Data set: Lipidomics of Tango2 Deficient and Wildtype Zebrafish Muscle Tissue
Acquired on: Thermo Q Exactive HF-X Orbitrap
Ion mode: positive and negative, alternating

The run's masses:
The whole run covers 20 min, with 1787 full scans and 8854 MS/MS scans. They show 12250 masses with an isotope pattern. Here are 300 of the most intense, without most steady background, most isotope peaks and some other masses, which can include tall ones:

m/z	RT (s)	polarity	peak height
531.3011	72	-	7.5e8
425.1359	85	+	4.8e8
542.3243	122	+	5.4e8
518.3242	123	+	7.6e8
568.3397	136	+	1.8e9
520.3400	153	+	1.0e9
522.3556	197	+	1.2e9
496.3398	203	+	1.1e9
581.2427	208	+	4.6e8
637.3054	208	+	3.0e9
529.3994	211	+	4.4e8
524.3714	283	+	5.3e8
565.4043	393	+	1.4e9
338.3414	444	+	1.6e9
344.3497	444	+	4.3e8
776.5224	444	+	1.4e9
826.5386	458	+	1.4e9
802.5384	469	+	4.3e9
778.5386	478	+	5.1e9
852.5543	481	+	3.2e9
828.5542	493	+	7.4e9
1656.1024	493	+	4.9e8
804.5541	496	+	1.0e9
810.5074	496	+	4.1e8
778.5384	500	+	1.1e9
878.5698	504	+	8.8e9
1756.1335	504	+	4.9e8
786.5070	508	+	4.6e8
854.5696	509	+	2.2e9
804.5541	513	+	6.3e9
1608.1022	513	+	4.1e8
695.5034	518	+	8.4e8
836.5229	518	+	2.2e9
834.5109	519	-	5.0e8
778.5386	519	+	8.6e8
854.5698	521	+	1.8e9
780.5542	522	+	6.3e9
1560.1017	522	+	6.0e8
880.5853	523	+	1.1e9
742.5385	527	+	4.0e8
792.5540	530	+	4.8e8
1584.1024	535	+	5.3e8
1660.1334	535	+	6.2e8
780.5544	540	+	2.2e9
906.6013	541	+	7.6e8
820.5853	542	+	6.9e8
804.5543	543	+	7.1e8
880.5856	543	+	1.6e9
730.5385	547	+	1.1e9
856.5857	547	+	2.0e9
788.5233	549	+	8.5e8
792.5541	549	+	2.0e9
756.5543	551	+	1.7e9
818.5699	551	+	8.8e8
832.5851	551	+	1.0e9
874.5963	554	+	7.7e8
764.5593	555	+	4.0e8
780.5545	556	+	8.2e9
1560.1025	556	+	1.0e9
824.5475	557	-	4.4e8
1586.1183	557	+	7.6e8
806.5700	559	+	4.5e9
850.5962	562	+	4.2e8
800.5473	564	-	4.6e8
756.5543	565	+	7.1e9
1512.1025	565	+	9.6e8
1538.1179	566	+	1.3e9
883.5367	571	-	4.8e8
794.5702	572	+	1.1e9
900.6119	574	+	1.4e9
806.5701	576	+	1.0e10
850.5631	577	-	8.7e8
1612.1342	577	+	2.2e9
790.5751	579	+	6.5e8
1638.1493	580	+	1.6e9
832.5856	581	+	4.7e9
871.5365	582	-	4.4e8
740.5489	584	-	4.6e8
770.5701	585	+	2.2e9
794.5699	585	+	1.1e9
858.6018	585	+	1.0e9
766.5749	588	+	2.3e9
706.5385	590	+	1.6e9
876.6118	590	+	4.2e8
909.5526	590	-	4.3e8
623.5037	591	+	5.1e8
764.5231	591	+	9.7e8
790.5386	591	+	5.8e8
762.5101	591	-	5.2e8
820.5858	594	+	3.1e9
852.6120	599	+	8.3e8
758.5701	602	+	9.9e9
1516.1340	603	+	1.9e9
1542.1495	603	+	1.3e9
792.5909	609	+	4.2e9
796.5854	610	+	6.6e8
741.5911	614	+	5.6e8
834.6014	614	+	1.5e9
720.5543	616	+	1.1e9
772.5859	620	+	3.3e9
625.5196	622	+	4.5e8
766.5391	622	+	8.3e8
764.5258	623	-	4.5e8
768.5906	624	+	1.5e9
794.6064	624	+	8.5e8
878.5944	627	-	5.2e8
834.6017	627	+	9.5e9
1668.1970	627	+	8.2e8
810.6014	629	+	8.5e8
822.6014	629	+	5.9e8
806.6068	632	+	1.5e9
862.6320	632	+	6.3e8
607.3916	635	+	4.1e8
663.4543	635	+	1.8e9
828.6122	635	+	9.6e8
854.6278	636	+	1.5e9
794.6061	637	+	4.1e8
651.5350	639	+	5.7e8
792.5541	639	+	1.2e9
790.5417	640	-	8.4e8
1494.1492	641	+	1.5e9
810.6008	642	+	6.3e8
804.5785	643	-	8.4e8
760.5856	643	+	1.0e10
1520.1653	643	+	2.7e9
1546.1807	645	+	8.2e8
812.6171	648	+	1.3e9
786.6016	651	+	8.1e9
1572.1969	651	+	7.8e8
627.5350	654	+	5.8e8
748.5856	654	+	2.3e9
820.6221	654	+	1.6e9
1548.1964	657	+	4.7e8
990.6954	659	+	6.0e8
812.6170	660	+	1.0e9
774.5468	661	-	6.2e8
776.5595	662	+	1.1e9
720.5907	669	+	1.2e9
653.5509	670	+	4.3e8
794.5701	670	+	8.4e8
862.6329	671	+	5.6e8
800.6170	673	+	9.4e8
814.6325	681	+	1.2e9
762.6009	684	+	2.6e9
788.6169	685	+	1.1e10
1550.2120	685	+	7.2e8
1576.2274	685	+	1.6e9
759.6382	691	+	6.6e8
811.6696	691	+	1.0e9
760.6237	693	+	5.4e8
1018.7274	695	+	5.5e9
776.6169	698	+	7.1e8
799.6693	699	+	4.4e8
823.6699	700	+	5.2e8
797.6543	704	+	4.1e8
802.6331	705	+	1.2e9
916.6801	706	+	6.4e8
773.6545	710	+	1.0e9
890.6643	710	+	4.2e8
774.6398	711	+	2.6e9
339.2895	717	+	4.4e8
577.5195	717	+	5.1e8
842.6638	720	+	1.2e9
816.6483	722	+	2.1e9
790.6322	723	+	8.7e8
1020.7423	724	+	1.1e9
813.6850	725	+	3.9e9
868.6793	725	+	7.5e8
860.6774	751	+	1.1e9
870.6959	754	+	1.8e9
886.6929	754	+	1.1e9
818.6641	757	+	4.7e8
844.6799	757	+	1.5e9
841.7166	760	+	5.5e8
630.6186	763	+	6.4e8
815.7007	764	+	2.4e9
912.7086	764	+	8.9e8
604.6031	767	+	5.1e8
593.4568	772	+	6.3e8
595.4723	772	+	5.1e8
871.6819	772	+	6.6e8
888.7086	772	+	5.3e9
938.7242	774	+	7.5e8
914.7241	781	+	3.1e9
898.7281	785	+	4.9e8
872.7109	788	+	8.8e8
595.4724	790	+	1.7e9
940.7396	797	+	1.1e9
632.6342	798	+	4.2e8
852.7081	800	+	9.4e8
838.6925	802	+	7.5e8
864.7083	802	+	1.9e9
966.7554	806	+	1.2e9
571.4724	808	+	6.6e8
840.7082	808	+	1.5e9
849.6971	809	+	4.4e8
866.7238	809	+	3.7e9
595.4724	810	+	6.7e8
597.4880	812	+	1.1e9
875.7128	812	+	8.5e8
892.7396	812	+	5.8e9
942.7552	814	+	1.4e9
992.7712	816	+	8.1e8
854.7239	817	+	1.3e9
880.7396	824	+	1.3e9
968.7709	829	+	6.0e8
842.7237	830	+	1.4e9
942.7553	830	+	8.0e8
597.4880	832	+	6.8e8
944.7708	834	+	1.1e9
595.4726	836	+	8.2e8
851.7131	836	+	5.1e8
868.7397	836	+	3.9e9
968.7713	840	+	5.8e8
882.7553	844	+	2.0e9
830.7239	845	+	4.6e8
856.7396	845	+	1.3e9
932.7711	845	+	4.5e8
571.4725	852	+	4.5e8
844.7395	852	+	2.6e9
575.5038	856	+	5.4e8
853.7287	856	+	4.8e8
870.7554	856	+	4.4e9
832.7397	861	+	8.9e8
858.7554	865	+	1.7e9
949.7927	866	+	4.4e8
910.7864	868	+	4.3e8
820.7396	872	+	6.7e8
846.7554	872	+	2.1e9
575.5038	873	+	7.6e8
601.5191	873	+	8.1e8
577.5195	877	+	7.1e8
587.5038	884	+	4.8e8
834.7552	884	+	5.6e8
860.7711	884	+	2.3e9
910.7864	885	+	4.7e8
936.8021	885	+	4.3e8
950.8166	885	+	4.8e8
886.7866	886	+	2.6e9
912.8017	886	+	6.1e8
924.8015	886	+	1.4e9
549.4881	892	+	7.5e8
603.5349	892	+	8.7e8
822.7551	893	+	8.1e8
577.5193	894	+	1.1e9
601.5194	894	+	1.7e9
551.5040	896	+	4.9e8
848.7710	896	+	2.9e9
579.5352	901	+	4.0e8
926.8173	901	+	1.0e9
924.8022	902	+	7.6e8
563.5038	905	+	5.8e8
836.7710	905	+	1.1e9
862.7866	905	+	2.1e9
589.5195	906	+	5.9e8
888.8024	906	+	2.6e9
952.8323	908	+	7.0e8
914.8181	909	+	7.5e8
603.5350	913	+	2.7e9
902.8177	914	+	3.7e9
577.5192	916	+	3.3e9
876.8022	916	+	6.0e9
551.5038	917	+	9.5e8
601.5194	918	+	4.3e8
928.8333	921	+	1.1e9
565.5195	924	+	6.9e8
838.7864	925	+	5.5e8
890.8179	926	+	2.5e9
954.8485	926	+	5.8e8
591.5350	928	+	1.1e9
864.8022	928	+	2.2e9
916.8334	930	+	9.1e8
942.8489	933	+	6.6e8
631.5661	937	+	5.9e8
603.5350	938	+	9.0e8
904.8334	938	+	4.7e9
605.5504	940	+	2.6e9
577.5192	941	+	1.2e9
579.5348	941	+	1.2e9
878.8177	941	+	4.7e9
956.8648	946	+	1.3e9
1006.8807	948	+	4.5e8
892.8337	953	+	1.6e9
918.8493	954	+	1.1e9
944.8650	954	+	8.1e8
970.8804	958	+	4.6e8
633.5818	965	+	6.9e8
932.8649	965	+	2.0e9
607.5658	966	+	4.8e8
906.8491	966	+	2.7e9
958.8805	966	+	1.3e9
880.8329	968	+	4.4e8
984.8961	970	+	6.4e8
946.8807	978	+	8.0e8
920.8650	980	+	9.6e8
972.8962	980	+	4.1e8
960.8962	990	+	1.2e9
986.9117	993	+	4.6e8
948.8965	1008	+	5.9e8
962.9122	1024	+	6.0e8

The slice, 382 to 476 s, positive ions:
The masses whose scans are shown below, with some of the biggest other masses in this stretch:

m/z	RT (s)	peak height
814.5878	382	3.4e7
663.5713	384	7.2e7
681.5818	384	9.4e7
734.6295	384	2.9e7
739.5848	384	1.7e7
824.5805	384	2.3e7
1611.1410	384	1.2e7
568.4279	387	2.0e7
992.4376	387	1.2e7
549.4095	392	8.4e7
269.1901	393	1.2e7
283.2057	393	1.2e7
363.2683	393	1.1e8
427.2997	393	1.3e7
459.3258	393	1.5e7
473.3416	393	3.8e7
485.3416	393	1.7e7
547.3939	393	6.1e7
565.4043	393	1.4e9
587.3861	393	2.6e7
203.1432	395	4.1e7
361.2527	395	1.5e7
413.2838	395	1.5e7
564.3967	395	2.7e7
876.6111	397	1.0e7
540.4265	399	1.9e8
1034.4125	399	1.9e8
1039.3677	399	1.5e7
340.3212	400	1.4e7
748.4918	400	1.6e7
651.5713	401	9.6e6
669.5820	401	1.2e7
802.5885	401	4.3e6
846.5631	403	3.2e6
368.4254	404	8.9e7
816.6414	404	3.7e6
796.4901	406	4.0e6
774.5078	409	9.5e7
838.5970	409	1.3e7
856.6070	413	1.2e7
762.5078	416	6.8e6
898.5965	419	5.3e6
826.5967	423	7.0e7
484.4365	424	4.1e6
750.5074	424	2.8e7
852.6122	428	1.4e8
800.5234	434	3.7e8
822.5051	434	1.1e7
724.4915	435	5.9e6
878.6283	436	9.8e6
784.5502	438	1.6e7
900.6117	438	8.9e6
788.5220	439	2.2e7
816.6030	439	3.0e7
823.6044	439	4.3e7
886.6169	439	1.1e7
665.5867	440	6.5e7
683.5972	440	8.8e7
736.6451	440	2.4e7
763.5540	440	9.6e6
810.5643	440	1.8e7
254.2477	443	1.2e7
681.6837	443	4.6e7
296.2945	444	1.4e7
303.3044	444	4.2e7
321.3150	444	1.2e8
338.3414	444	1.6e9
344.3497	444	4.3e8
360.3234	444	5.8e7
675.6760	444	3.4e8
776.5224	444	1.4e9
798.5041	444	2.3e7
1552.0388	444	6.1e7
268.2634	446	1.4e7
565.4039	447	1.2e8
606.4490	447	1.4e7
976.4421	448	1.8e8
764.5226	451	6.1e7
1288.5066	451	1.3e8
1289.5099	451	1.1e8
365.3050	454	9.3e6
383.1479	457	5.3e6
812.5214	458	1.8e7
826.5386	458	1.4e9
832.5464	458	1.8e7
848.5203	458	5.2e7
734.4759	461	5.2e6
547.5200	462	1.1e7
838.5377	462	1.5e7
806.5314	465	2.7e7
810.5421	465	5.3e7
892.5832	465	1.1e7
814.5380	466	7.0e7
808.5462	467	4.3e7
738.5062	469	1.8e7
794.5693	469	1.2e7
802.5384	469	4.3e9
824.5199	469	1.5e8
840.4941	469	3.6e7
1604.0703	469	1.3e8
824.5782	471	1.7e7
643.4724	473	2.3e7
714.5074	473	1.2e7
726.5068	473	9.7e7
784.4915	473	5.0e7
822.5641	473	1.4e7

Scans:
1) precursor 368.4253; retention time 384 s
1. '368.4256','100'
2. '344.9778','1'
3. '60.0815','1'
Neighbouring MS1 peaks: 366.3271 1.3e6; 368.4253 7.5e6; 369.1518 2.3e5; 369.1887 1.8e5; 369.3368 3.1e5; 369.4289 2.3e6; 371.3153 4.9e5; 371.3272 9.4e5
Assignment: Tentative composition C25H54N+.

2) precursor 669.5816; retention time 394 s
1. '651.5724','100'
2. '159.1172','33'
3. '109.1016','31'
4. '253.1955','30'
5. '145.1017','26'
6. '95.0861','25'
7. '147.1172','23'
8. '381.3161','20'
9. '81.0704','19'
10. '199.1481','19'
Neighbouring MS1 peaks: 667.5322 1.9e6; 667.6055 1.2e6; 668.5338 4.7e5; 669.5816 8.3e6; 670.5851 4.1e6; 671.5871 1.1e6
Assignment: Assigned product ions: 651.5724 C44H75O3+, 159.1172 C12H15+. Tentative composition C44H77O4+.

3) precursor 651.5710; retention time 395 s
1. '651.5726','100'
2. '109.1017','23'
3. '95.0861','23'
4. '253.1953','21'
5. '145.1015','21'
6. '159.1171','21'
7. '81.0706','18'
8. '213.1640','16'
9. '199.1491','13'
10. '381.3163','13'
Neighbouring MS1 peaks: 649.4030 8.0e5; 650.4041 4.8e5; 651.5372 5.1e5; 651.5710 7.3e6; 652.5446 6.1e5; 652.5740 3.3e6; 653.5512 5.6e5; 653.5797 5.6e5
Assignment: Appears at about the same time as scan 2, which has this ion among its fragments, so it may be a piece formed before the scan. Without that clue: Peaks explained: 253.1953 C19H25+, 145.1015 C11H13+, 109.1017 C8H13+, 95.0861 C7H11+. Precursor ion composition C44H75O3+; no structure assigned.

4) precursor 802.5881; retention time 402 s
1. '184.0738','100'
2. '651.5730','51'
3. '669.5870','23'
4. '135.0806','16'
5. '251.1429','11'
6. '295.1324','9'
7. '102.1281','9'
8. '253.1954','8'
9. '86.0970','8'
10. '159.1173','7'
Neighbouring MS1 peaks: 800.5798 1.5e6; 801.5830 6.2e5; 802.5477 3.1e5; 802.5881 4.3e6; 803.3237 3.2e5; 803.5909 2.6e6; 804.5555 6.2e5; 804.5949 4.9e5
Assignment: Fragments with one fitting formula: 159.1173 C12H15+, 102.1281 C6H16N+, 86.0970 C5H12N+.

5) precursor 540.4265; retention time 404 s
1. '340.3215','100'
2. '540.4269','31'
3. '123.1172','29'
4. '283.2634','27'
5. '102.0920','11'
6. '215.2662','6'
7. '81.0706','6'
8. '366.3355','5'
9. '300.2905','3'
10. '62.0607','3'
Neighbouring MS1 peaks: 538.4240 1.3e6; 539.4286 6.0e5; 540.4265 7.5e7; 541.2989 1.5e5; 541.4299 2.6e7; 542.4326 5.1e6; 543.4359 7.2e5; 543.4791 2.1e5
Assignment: Fragments: 340.3215 C21H42NO2+, 283.2634 C18H35O2+, 123.1172 C9H15+. The ion is C31H58NO6+. Likely class: Fatty Acyls.

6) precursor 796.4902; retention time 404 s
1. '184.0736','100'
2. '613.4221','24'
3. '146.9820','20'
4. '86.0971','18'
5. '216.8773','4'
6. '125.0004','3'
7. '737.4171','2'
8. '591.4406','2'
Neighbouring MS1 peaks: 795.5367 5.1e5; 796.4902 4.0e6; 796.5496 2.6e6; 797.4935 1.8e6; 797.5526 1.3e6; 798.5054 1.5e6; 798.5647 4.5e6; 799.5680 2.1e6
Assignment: Fragments: 613.4221 C32H63NaO7P+, 146.9820 C2H5NaO4P+, 86.0971 C5H12N+. Tentative composition C44H72NNaO8P+.

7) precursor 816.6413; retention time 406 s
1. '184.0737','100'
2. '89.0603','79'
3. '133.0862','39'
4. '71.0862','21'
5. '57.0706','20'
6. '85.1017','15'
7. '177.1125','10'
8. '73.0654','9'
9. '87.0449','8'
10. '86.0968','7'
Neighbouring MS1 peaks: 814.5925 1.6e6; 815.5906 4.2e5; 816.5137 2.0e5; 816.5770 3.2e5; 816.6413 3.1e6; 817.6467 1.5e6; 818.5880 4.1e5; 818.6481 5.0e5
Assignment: Fragments with one fitting formula: 133.0862 C6H13O3+, 89.0603 C4H9O2+, 85.1017 C6H13+, 71.0862 C5H11+, 57.0706 C4H9+. Possible markers: 133.0862 (polyethylene glycol unit), 89.0603 (polyethylene glycol unit).

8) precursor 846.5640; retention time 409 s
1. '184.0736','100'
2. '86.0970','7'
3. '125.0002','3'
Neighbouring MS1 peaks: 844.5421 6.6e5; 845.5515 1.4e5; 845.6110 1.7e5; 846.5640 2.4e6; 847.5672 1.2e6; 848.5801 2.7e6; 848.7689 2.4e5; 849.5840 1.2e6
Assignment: Tentatively the lipid PC 40:7;O2 (C48H82NO10P, [M+H-H2O]+).

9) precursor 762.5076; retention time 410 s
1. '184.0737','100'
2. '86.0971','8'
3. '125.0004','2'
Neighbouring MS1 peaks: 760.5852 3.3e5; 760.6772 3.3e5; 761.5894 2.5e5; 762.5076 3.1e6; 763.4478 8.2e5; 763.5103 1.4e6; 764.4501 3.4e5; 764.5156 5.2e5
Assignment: The ion is C43H73NO8P+.

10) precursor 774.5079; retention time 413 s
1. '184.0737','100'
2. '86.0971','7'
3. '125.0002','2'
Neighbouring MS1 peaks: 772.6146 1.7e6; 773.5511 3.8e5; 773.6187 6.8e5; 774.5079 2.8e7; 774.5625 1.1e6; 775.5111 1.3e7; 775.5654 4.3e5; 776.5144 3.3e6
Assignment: Fragments: 184.0737 C5H15NO4P+, 86.0971 C5H12N+. Ion C44H73NO8P+, likely [M+H]+ of C44H72NO8P; structure open.

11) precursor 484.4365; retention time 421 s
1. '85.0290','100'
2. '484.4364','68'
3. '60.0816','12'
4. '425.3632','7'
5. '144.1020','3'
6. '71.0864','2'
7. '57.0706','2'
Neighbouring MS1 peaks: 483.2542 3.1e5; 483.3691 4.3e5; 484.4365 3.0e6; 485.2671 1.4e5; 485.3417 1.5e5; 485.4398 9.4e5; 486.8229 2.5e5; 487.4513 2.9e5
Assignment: Assigned product ions: 425.3632 C26H49O4+, 85.0290 C4H5O2+, 60.0816 C3H10N+. acylcarnitine; CAR 22:0; C29H57NO4; [M+H]+.

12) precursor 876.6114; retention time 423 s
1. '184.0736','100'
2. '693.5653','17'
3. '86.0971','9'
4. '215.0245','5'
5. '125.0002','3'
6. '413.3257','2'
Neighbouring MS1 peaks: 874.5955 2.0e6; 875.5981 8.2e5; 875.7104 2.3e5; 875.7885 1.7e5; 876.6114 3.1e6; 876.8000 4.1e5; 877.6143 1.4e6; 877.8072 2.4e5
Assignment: Peaks explained: 693.5653 C49H73O2+, 184.0736 C5H15NO4P+. Likely the lipid PC 42:7;O (C50H86NO9P, [M+H]+).

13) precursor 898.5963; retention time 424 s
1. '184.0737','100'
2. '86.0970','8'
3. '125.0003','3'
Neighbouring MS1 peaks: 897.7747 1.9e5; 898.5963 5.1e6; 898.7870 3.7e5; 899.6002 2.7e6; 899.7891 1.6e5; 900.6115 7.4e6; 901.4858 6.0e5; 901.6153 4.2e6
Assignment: Likely the lipid PC 44:10;O (C52H84NO9P, [M+H]+).

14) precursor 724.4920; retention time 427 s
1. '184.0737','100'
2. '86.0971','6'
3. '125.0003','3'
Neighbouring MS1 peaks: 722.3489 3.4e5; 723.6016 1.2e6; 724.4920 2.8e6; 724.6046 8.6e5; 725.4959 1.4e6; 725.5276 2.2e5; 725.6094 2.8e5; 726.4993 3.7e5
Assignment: Ion C40H71NO8P+, likely [M+H]+ of C40H70NO8P; structure open. Likely class: Glycerophospholipids.

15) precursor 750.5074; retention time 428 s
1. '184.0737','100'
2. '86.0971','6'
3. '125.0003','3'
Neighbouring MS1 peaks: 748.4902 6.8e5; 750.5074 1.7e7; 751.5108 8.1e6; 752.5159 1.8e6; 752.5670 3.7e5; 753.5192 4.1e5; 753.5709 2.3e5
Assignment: Peaks explained: 184.0737 C5H15NO4P+, 86.0971 C5H12N+. Ion C42H73NO8P+, likely [M+H]+ of C42H72NO8P; structure open.

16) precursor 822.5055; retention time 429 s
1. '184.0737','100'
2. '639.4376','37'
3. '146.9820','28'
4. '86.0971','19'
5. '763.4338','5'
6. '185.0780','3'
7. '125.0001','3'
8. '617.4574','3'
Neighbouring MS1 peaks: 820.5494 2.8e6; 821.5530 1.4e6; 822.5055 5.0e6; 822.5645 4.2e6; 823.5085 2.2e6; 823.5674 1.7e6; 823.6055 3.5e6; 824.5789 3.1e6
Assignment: Fragment formulas: 763.4338 C43H65NaO8P+, 146.9820 C2H5NaO4P+, 86.0971 C5H12N+. The ion is C46H74NNaO8P+.

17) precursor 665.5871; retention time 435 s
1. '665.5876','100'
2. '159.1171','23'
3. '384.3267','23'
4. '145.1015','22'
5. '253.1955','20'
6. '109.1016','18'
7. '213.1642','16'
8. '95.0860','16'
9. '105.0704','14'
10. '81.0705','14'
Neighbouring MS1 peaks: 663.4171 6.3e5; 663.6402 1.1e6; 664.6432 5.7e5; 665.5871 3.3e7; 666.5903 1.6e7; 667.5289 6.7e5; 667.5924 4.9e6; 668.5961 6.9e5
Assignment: Fragments with one fitting formula: 159.1171 C12H15+, 145.1015 C11H13+, 109.1016 C8H13+, 105.0704 C8H9+, 95.0860 C7H11+.

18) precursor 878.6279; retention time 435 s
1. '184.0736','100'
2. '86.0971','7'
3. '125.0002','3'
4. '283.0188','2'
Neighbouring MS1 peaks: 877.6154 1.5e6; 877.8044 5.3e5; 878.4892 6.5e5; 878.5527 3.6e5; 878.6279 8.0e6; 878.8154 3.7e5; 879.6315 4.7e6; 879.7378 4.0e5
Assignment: Fragments: 184.0736 C5H15NO4P+, 86.0971 C5H12N+. [M+H]+ of PC 42:6;O, C50H88NO9P.

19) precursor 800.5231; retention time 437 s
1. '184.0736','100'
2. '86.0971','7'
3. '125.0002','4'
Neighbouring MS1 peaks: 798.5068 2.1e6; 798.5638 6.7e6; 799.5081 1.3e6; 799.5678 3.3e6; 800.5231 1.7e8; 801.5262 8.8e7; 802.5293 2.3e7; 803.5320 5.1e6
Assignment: Ion C46H75NO8P+, likely [M+H]+ of C46H74NO8P; structure open.

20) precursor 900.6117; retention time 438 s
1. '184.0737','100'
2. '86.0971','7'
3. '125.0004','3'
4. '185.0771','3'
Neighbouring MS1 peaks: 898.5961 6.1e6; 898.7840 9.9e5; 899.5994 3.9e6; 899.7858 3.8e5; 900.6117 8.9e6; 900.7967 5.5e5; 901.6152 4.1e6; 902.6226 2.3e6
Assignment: The ion is C50H88NNaO9P+. This ion alone may not settle the call.

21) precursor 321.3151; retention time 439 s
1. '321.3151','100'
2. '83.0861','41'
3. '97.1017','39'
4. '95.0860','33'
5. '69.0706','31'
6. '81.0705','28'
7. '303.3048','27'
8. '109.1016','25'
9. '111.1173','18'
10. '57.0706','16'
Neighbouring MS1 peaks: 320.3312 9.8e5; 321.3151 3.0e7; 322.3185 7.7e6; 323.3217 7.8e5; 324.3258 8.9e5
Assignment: The ion is C22H41O+. Likely class: Fatty Acyls. Possibly formed in the source.

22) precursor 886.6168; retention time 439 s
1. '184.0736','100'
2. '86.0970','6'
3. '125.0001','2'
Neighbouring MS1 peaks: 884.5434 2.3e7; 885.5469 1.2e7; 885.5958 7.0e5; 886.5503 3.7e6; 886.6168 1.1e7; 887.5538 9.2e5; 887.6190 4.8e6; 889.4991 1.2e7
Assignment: Peaks explained: 184.0736 C5H15NO4P+, 86.0970 C5H12N+. Ion C48H89NO11P+, likely [M+H]+ of C48H88NO11P; structure open. Likely class: Glycerophospholipids.
Chance of each structure for C48H88NO11P [M+H]+:
  6% CCCCCC=CCC(O)C(O)CCCCCCCC(=O)OCC(COP(=O)([O-])OCC[N+](C)(C)C)OC(=O)CCCCCCCCCCc1oc(CCCCC)c(C)c1C
  5% CCCCCC=CCC=CCCCCCCCCCC(=O)OC(COC(=O)CCCCCCC1C(O)CC(O)C1C=CC(O)CCCCC)COP(=O)([O-])OCC[N+](C)(C)C
  4% CCCCCC=CCC=CCCCCCCCCCC(=O)OCC(COP(=O)([O-])OCC[N+](C)(C)C)OC(=O)CCCCCCC1C(O)CC(O)C1C=CC(O)CCCCC
  4% CCCCCC=CCC(O)C(O)CCCCCCCC(=O)OC(COC(=O)CCCCCCCCCCc1oc(CCCCC)c(C)c1C)COP(=O)([O-])OCC[N+](C)(C)C
  81% something else

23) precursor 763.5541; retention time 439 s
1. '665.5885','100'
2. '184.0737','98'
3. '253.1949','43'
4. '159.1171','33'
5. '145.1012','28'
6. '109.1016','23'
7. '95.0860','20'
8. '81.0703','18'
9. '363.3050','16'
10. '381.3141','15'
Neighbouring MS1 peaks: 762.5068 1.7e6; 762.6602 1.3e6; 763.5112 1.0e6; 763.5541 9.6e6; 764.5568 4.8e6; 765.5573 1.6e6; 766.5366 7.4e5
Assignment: Fragments with one fitting formula: 159.1171 C12H15+, 109.1016 C8H13+, 95.0860 C7H11+, 81.0703 C6H9+.

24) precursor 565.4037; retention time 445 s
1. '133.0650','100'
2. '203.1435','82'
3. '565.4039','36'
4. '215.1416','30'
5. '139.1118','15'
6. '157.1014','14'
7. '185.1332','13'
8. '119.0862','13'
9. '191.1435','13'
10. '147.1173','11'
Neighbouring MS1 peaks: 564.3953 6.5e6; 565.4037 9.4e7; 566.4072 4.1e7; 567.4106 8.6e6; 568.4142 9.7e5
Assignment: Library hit: Canthaxanthin (Euglenanone); C40H52O2; [M+H]+; CC(C=CC=C(C)C=CC1=C(C)C(=O)CCC1(C)C)=CC=CC=C(C)C=CC=C(C)C=CC1=C(C)C(=O)CCC1(C)C.

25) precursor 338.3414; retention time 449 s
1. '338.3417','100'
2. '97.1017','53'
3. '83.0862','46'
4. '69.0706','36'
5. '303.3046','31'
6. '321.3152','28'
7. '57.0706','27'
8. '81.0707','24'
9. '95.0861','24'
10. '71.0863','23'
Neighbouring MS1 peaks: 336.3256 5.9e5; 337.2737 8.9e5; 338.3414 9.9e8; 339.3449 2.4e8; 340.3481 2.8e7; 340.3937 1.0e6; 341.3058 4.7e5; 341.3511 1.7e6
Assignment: Assigned ions: 97.1017 C7H13+, 83.0862 C6H11+, 69.0706 C5H9+, 57.0706 C4H9+. C22H43NO, seen as [M+H]+: FA 22:1 amide.

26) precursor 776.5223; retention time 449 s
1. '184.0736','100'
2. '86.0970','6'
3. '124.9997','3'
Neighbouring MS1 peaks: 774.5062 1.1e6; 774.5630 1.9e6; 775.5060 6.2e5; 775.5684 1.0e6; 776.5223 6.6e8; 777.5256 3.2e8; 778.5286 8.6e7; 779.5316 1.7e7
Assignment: Fragments: 184.0736 C5H15NO4P+, 86.0970 C5H12N+. PC 36:7, C44H74NO8P, [M+H]+; phosphatidylcholine by its class-specific fragments. Only the total of carbons and double bonds is known.

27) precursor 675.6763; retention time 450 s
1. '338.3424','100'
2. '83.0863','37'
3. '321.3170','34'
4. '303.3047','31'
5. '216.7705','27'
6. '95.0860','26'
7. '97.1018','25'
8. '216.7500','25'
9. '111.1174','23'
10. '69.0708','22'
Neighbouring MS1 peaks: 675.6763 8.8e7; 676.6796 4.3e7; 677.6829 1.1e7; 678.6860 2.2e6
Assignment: Comes out with scan 25, and the two masses fit one molecule, C22H43NO, as [M+H]+ there and [2M+H]+ here. The ion is then C44H87N2O2+.

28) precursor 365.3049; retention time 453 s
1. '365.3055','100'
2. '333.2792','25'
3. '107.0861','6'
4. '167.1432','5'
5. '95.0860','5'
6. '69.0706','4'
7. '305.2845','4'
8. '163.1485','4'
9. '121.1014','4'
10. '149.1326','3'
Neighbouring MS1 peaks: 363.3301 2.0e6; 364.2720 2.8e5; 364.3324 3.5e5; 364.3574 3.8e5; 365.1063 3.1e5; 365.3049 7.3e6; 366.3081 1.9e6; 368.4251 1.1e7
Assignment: Fragments: 333.2792 C22H37O2+, 107.0861 C8H11+. Tentatively CCCCCc1oc(CCCCCCCCCCC(=O)OC)c(C)c1C or a related isomer (C23H40O3, [M+H]+).
Chance of each structure for C23H40O3 [M+H]+:
  41% CCCCCc1oc(CCCCCCCCCCC(=O)OC)c(C)c1C
  59% something else

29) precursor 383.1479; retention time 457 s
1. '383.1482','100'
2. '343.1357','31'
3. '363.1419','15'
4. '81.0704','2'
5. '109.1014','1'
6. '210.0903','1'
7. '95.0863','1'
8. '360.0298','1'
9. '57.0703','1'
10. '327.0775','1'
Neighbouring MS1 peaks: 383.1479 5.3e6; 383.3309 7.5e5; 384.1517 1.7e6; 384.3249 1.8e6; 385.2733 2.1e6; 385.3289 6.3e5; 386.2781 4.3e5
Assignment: Losses from the precursor: HF to 363.1419. Fragments with one fitting formula: 81.0704 C6H9+.

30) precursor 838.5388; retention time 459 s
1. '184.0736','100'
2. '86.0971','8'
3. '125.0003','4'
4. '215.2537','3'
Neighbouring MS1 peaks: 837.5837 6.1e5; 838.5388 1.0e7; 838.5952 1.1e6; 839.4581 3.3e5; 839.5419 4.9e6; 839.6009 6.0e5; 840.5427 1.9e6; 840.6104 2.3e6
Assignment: Assigned product ions: 184.0736 C5H15NO4P+, 86.0971 C5H12N+. Formula only (level 4): ion C49H77NO8P+; adduct uncertain.

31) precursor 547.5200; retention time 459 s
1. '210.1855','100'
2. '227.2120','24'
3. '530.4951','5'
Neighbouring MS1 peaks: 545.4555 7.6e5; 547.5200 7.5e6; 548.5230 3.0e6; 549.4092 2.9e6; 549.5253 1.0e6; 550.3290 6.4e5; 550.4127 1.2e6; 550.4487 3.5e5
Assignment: Fragments: 530.4951 C35H64NO2+, 227.2120 C13H27N2O+, 210.1855 C13H24NO+. Level 4: C35H67N2O2+.

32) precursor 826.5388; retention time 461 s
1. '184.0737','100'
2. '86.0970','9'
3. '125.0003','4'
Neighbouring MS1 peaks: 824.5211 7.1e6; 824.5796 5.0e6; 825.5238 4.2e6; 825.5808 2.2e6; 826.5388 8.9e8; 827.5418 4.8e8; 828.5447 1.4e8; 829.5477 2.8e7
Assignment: Assigned product ions: 184.0737 C5H15NO4P+, 86.0970 C5H12N+. [M+H]+ of PC 40:10, C48H76NO8P (rule-based lipid annotation). Only the total of carbons and double bonds is known.

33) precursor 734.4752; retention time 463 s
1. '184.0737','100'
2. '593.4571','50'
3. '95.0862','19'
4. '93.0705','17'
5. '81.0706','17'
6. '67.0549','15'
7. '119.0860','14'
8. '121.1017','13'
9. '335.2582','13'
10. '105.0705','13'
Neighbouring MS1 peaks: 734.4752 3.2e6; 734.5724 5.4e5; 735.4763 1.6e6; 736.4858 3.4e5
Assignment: Assigned product ions: 184.0737 C5H15NO4P+, 95.0862 C7H11+, 93.0705 C7H9+. The ion is C41H69NO8P+. Likely class: Glycerophospholipids.

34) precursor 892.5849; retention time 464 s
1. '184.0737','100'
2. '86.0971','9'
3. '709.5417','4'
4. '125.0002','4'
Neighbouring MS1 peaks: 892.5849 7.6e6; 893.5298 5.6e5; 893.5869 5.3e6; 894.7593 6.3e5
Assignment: Fragments: 184.0737 C5H15NO4P+, 86.0971 C5H12N+. Formula only (level 4): ion C53H83NO8P+; adduct uncertain.

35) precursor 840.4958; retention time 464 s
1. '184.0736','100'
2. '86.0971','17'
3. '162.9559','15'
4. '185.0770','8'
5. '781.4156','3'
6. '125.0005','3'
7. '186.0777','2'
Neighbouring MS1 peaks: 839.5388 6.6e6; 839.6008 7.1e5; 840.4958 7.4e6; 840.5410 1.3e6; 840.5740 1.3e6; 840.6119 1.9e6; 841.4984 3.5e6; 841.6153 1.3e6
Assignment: Likely the lipid PC 38:8 (C46H76NO8P, [M+K]+). This ion alone may not settle the call.

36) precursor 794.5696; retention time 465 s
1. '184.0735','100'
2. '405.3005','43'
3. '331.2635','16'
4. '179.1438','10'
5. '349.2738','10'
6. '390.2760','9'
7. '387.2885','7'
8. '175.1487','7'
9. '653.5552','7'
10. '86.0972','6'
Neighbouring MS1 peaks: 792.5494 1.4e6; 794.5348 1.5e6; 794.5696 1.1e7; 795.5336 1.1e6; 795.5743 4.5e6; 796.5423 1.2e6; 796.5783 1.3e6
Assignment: Peaks explained: 405.3005 C25H41O4+, 331.2635 C22H35O2+, 184.0735 C5H15NO4P+. The ion is C45H81NO8P+.

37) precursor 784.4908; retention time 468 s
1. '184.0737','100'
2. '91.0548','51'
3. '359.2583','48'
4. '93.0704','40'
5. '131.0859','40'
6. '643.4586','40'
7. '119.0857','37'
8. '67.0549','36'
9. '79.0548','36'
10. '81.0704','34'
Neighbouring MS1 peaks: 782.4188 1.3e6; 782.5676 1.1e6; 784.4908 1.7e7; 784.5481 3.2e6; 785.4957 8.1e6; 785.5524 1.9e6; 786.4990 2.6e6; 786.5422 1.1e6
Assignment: Assigned product ions: 359.2583 C23H35O3+, 184.0737 C5H15NO4P+, 131.0859 C10H11+, 119.0857 C9H11+, 93.0704 C7H9+, 91.0548 C7H7+. The ion is C45H71NO8P+.

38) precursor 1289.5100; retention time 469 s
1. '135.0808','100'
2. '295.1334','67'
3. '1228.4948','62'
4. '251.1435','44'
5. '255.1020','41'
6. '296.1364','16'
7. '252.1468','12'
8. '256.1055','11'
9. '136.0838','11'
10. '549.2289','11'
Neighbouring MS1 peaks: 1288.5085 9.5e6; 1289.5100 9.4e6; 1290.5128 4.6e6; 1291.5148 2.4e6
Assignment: Fragments with one fitting formula: 135.0808 C9H11O+.

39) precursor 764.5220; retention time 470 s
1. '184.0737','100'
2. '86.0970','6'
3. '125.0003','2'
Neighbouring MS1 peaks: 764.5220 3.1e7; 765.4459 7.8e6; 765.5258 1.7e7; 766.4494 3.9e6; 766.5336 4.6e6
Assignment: Assigned product ions: 184.0737 C5H15NO4P+, 86.0970 C5H12N+. Tentative composition C43H75NO8P+.

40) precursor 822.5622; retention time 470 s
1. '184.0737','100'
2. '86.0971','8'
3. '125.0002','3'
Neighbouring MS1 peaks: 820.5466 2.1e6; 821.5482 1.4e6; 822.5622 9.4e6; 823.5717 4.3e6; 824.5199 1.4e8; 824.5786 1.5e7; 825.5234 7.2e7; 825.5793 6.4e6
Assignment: Assigned product ions: 184.0737 C5H15NO4P+, 86.0971 C5H12N+. Ion C46H81NO9P+, likely [M+H]+ of C46H80NO9P; structure open.

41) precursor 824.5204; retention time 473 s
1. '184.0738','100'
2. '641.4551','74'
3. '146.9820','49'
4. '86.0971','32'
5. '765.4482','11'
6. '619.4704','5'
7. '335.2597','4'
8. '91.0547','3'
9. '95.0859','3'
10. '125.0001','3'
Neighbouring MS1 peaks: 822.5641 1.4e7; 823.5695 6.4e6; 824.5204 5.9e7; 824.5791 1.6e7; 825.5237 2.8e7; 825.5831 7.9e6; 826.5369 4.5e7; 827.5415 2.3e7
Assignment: Elutes with scan 35, and the two masses fit one molecule, C46H76NO8P, as [M+K]+ there and [M+Na]+ here. So this ion is probably C46H76NNaO8P+.

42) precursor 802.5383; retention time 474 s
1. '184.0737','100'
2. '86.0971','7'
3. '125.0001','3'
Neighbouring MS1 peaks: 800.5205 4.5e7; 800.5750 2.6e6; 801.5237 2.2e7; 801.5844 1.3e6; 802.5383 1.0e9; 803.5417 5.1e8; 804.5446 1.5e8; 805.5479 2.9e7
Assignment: Comes out with scan 35, and together they fit one molecule, C46H76NO8P, as [M+K]+ there and [M+H]+ here. phosphatidylcholine; PC 38:8; C46H76NO8P; [M+H]+.

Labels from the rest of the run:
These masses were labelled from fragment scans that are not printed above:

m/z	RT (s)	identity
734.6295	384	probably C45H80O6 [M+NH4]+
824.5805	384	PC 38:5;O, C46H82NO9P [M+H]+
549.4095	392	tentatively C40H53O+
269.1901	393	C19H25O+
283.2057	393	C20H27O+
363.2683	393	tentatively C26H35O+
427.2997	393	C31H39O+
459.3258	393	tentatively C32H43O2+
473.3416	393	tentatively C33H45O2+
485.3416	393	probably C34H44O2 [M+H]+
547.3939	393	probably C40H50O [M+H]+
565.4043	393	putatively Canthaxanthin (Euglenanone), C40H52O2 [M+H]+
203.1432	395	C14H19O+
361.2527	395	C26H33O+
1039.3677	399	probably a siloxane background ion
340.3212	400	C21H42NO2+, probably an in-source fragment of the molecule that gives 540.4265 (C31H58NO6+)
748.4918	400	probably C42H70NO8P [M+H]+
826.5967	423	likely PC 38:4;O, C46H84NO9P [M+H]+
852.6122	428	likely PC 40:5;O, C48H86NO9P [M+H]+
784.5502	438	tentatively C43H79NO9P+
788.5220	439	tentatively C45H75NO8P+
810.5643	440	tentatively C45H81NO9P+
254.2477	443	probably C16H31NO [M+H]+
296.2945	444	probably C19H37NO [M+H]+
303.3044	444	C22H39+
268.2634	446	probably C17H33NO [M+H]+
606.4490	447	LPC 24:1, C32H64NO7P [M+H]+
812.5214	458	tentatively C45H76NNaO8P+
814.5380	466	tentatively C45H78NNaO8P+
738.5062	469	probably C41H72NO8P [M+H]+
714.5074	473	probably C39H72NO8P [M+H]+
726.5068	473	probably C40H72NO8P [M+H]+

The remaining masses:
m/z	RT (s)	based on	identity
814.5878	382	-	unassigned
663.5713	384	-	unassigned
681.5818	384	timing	probably [M+H-2H2O]+ of the molecule that gives 734.6295 (C45H80O6)
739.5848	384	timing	probably [M+Na]+ of the molecule that gives 734.6295 (C45H80O6)
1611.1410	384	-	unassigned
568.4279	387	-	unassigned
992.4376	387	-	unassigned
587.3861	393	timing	probably [M+Na]+ of the molecule that gives 565.4043 (putatively Canthaxanthin (Euglenanone))
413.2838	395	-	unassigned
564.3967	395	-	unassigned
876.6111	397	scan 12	likely PC 42:7;O, C50H86NO9P [M+H]+
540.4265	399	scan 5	C31H58NO6+
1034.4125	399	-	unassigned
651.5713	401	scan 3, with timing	C44H75O3+, probably an in-source fragment of the molecule that gives 669.5820 (tentatively C44H77O4+)
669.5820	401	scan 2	tentatively C44H77O4+
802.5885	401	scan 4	unassigned
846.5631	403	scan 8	tentatively PC 40:7;O2, C48H82NO10P [M+H-H2O]+
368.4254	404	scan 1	tentatively C25H54N+
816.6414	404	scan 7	unassigned
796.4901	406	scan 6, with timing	probably [M+Na]+ of the molecule that gives 774.5078 (C44H72NO8P)
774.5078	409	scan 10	probably C44H72NO8P [M+H]+
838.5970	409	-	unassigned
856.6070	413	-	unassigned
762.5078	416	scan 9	C43H73NO8P+
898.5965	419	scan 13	likely PC 44:10;O, C52H84NO9P [M+H]+
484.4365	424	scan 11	CAR 22:0, C29H57NO4 [M+H]+
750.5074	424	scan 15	probably C42H72NO8P [M+H]+
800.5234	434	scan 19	probably C46H74NO8P [M+H]+
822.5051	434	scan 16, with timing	probably [M+Na]+ of the molecule that gives 800.5234 (C46H74NO8P)
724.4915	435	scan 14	probably C40H70NO8P [M+H]+
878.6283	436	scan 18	PC 42:6;O, C50H88NO9P [M+H]+
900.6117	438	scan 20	probably C50H88NNaO9P+
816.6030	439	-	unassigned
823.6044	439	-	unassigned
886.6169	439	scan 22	probably C48H88NO11P [M+H]+
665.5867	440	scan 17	unassigned
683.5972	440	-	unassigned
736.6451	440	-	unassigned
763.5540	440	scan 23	unassigned
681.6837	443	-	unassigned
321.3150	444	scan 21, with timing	probably [M+H-NH3]+ of the molecule that gives 338.3414 (putatively FA 22:1 amide), usually a lab contaminant
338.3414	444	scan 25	putatively FA 22:1 amide, C22H43NO [M+H]+, usually a lab contaminant
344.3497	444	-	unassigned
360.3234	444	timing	probably [M+Na]+ of the molecule that gives 338.3414 (putatively FA 22:1 amide), usually a lab contaminant
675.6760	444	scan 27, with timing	probably [2M+H]+ of the molecule that gives 338.3414 (putatively FA 22:1 amide), usually a lab contaminant
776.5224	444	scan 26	PC 36:7, C44H74NO8P [M+H]+
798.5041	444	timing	probably [M+Na]+ of the molecule that gives 776.5224 (PC 36:7)
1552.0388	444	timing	probably [2M+H]+ of the molecule that gives 776.5224 (PC 36:7)
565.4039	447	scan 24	putatively Canthaxanthin (Euglenanone), C40H52O2 [M+H]+
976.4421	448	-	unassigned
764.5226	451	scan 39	tentatively C43H75NO8P+
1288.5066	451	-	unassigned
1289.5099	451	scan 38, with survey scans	probably an isotope peak of 1288.5066
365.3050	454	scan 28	tentatively CCCCCc1oc(CCCCCCCCCCC(=O)OC)c(C)c1C or an isomer, C23H40O3 [M+H]+
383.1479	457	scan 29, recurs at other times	unassigned (perhaps background, or a peak's tail)
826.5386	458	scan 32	PC 40:10, C48H76NO8P [M+H]+
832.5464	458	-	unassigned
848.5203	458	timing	probably [M+Na]+ of the molecule that gives 826.5386 (PC 40:10)
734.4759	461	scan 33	C41H69NO8P+
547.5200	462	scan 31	C35H67N2O2+
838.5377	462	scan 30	C49H77NO8P+
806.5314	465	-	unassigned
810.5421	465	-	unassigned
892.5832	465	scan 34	C53H83NO8P+
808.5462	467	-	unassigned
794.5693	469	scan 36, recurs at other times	C45H81NO8P+ (perhaps background, or a peak's tail)
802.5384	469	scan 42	PC 38:8, C46H76NO8P [M+H]+
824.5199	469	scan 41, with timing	probably [M+Na]+ of the molecule that gives 802.5384 (PC 38:8)
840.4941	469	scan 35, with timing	probably [M+K]+ of the molecule that gives 802.5384 (PC 38:8)
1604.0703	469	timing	probably [2M+H]+ of the molecule that gives 802.5384 (PC 38:8)
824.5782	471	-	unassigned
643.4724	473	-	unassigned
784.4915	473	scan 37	C45H71NO8P+
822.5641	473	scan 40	probably C46H80NO9P [M+H]+

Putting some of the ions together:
- At 384 s, 3 masses probably come from one molecule, C45H80O6: 734.6295 [M+NH4]+, 739.5848 [M+Na]+ and 681.5818 [M+H-2H2O]+.
- At 393 s, 2 masses probably come from one molecule, putatively Canthaxanthin (Euglenanone) (C40H52O2): 565.4043 [M+H]+ and 587.3861 [M+Na]+.
- At 409 s, 2 masses probably come from one molecule, C44H72NO8P: 774.5078 [M+H]+ and 796.4901 [M+Na]+.
- At 434 s, 2 masses probably come from one molecule, C46H74NO8P: 800.5234 [M+H]+ and 822.5051 [M+Na]+.
- At 444 s, 4 masses probably come from one molecule, putatively FA 22:1 amide (C22H43NO), usually a lab contaminant: 338.3414 [M+H]+, 360.3234 [M+Na]+, 675.6760 [2M+H]+ and 321.3150 [M+H-NH3]+.
- At 444 s, 3 masses probably come from one molecule, PC 36:7 (C44H74NO8P): 776.5224 [M+H]+, 798.5041 [M+Na]+ and 1552.0388 [2M+H]+.
- At 458 s, 2 masses probably come from one molecule, PC 40:10 (C48H76NO8P): 826.5386 [M+H]+ and 848.5203 [M+Na]+.
- At 469 s, 4 masses probably come from one molecule, PC 38:8 (C46H76NO8P): 802.5384 [M+H]+, 824.5199 [M+Na]+, 840.4941 [M+K]+ and 1604.0703 [2M+H]+.